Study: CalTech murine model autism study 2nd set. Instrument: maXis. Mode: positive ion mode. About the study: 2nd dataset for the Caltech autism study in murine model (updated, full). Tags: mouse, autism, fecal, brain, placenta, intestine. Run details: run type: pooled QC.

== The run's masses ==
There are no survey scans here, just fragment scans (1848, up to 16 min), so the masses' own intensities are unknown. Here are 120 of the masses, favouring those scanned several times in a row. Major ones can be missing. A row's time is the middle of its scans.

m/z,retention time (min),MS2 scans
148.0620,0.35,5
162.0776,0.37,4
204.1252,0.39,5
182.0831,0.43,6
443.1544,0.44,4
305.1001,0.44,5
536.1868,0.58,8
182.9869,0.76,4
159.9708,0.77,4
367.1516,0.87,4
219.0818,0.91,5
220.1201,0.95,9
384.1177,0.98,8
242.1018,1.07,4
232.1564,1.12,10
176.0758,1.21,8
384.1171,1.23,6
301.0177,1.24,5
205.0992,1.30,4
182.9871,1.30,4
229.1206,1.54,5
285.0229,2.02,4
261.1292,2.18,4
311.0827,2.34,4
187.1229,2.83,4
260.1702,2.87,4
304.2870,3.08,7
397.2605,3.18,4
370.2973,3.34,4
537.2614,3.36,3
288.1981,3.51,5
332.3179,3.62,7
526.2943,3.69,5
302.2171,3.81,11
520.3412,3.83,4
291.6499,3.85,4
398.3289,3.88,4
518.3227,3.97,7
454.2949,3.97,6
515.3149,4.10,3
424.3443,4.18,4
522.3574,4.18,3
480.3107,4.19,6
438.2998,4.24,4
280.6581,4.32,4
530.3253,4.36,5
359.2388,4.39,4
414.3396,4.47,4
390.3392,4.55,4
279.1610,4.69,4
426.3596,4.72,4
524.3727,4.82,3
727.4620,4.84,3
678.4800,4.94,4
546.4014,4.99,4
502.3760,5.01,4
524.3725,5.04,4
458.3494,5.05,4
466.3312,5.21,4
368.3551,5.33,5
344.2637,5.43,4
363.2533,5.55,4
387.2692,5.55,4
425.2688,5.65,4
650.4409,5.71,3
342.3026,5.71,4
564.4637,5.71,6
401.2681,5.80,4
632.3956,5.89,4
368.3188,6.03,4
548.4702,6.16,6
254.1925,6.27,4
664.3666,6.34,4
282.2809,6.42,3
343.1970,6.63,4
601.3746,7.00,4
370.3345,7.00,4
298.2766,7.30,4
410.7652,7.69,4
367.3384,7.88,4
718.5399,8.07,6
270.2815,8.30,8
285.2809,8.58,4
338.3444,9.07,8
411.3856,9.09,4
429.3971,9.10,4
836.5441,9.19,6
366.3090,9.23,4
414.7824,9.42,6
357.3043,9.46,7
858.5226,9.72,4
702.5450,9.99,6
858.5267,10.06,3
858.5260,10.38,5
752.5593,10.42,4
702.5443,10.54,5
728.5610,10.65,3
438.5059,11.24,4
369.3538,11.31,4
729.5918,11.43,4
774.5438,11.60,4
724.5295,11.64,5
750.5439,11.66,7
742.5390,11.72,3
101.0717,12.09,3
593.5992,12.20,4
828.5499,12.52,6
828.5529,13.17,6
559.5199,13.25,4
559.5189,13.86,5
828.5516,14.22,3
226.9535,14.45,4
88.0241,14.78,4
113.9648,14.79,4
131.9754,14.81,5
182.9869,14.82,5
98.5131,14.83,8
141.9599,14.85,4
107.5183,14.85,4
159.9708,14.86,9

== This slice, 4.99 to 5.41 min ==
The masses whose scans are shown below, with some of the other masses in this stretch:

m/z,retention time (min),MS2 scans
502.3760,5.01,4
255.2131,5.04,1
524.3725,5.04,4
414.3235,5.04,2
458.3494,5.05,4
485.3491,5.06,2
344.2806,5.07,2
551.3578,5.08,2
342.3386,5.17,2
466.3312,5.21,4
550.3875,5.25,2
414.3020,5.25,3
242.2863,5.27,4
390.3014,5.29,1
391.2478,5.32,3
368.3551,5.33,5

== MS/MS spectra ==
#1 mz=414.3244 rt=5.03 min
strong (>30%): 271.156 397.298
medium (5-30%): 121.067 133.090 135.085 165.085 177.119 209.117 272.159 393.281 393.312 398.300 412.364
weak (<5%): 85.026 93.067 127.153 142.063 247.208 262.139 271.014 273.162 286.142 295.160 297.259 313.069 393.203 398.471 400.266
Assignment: Tentative composition C23H44NO5+. This scan alone may not settle the call. Estimated probability 0.78.
Annotated peaks:
121.067: C8H9O+
209.117: C12H17O3+
271.156: C14H23O5+
297.259: C22H33+
397.298: C23H41O5+

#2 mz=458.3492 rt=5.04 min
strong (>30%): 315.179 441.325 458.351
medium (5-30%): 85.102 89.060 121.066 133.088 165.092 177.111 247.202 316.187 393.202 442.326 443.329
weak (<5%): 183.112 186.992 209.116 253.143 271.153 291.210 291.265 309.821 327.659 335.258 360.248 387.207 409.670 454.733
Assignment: Likely formula C25H44O6 ([M+NH4]+, ion C25H48NO6+). Estimated probability 0.93. Class: Benzene and substituted derivatives.
Annotated peaks:
85.102: C6H13+
121.066: C8H9O+
165.092: C10H13O2+
441.325: C25H45O6+
458.351: precursor
Chance of each structure for C25H44O6 [M+NH4]+:
0.50 CCCCCCC(C)(C)c1ccc(OCCOCCOCCOCCOCCO)cc1
0.06 CCCCCCCCCc1ccc(OCCOCCOCCOCCOCCO)cc1
0.04 CCC(C)CCC(CC)c1ccc(OCCOCCOCCOCCOCCO)cc1
0.04 CCCCCC(C)(CC)c1ccc(OCCOCCOCCOCCOCCO)cc1
0.36 not listed

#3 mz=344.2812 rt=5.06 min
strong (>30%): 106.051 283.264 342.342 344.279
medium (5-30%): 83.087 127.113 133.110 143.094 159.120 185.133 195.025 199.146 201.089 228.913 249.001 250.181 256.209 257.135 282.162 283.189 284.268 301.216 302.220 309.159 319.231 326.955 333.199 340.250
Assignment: Tentative composition C19H38NO4+. This scan alone may not settle the call. Estimated probability 0.75.
Annotated peaks:
83.087: C6H11+
106.051: C3H8NO3+
127.113: C8H15O+
159.120: C12H15+
185.133: C14H17+
256.209: C18H26N+
283.264: C18H35O2+
344.279: precursor

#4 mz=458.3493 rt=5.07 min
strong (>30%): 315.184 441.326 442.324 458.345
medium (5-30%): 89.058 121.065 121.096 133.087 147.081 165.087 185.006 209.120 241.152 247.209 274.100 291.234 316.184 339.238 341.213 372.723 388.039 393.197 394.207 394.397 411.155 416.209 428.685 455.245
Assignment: The ion is C25H48NO6+. Estimated probability 0.97. Class: Benzene and substituted derivatives. This scan alone may not settle the call.
Annotated peaks:
121.065: C8H9O+
147.081: C10H11O+
209.120: C12H17O3+
247.209: C17H27O+
315.184: C16H27O6+
441.326: C25H45O6+
442.324: C24H44NO6+

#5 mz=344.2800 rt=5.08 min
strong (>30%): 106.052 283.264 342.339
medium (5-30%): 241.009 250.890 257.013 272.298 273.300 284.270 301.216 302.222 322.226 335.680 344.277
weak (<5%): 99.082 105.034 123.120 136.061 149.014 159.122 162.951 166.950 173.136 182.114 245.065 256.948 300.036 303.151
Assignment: Tentative composition C19H38NO4+. Estimated probability 0.77.
Annotated peaks:
106.052: C3H8NO3+
136.061: C4H10NO4+
272.298: C17H38NO+
283.264: C18H35O2+

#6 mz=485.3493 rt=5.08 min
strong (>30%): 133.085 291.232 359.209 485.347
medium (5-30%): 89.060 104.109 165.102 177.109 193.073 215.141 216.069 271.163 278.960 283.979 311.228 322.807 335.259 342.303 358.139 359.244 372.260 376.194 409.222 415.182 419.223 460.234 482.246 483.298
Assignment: Tentative composition C27H49O7+. This ion alone may not settle the call. Some main peaks are unassigned, so the spectrum may be mixed.

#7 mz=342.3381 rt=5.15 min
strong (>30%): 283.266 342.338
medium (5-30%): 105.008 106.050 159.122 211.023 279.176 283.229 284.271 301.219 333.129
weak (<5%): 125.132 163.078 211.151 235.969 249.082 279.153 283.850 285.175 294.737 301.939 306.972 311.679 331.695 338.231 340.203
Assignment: Tentative composition C21H44NO2+. This scan alone may not settle the call. Estimated probability 0.81.
Annotated peaks:
283.266: C18H35O2+
342.338: precursor

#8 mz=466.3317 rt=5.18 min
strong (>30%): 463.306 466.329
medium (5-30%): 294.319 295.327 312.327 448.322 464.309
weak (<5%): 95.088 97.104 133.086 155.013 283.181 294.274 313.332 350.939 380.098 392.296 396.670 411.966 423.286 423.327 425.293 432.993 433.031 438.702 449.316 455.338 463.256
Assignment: The ion is C23H49NO6P+.

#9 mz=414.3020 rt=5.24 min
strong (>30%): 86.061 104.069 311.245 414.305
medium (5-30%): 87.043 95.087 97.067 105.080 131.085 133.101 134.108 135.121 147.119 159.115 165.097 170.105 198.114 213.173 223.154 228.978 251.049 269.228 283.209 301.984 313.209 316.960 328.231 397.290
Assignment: Tentative composition C26H40NO3+.

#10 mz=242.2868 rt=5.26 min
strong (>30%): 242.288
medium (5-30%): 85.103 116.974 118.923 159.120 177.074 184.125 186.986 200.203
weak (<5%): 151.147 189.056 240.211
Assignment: Tentative composition C16H36N+. This scan alone may not settle the call.

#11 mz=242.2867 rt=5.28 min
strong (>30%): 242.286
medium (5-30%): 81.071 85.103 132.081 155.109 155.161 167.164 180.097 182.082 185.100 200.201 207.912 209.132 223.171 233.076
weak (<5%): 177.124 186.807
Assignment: Tentative composition C16H36N+. This scan alone may not settle the call.

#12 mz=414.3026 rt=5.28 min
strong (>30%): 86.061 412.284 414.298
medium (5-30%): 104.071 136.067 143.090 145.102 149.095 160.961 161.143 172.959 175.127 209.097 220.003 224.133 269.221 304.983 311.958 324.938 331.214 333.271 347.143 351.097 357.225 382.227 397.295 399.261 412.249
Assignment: Tentative composition C26H40NO3+.

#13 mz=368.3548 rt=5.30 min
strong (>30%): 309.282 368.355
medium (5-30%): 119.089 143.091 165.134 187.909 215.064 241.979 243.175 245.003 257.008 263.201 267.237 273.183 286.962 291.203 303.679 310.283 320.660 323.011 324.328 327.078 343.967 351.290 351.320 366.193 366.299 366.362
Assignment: Tentative composition C23H46NO2+. Estimated probability 0.59.
Annotated peaks:
309.282: C20H37O2+
324.328: C21H42NO+
368.355: precursor

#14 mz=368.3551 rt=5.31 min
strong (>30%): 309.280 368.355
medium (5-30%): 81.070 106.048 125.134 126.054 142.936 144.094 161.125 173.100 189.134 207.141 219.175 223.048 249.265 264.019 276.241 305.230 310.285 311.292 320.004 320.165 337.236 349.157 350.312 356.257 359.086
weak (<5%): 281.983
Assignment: Tentative composition C23H46NO2+. Estimated probability 0.58.
Annotated peaks:
81.070: C6H9+
125.134: C9H17+
309.280: C20H37O2+
368.355: precursor

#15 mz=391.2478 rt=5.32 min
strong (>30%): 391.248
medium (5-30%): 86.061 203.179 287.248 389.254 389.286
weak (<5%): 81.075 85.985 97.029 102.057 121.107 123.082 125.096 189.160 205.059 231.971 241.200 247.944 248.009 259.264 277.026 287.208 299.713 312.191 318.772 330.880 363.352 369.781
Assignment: Low-mass fragments fit 102.057 C4H8NO2+, 86.061 C4H8NO+.

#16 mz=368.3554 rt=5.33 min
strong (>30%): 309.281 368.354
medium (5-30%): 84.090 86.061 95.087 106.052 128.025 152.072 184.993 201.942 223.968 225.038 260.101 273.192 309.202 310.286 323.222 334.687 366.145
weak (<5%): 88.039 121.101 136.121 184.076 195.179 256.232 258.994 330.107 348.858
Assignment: The ion is C23H46NO2+. This scan alone may not settle the call. Estimated probability 0.91.
Annotated peaks:
86.061: C4H8NO+
88.039: C3H6NO2+
95.087: C7H11+
121.101: C9H13+
256.232: C15H30NO2+
309.281: C20H37O2+
368.354: precursor

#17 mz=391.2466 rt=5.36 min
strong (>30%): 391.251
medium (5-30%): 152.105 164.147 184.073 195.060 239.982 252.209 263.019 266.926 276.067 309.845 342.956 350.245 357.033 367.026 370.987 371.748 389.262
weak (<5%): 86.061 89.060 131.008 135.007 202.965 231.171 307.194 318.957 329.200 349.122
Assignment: Low-mass fragments fit 89.060 C4H9O2+, 86.061 C4H8NO+.

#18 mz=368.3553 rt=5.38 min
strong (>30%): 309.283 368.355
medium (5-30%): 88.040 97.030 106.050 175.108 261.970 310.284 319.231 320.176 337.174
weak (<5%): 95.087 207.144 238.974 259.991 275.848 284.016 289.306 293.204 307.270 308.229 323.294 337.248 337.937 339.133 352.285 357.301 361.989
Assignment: Tentative composition C23H46NO2+. Estimated probability 0.58.
Annotated peaks:
88.040: C3H6NO2+
95.087: C7H11+
97.030: C5H5O2+
309.283: C20H37O2+
323.294: C21H39O2+
368.355: precursor

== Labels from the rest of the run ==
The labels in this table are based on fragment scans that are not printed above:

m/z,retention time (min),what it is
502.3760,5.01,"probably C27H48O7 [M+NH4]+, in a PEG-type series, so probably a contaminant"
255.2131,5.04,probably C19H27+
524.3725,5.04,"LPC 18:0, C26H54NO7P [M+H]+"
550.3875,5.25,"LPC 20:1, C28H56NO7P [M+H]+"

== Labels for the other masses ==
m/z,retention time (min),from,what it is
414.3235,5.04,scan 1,"tentatively C23H44NO5+, in a PEG-type series, so probably a contaminant"
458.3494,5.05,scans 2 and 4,"probably C25H44O6 [M+NH4]+, in a PEG-type series, so probably a contaminant"
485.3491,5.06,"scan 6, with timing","probably [M+H]+ of the molecule that gives 502.3760 (C27H48O7), in a PEG-type series, so probably a contaminant"
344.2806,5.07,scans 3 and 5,tentatively C19H38NO4+
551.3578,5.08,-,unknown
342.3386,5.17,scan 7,tentatively C21H44NO2+
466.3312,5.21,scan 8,probably C23H49NO6P+
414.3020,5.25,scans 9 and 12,tentatively C26H40NO3+
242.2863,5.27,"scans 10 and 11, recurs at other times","tentatively C16H36N+ (perhaps background, or a peak's tail)"
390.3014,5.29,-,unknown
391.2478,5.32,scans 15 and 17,unknown
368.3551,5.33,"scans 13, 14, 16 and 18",tentatively C23H46NO2+

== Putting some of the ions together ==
- At 5.01 min, 2 masses probably come from one molecule, C27H48O7, in a PEG-type series, so probably a contaminant: 502.3760 [M+NH4]+ and 485.3491 [M+H]+.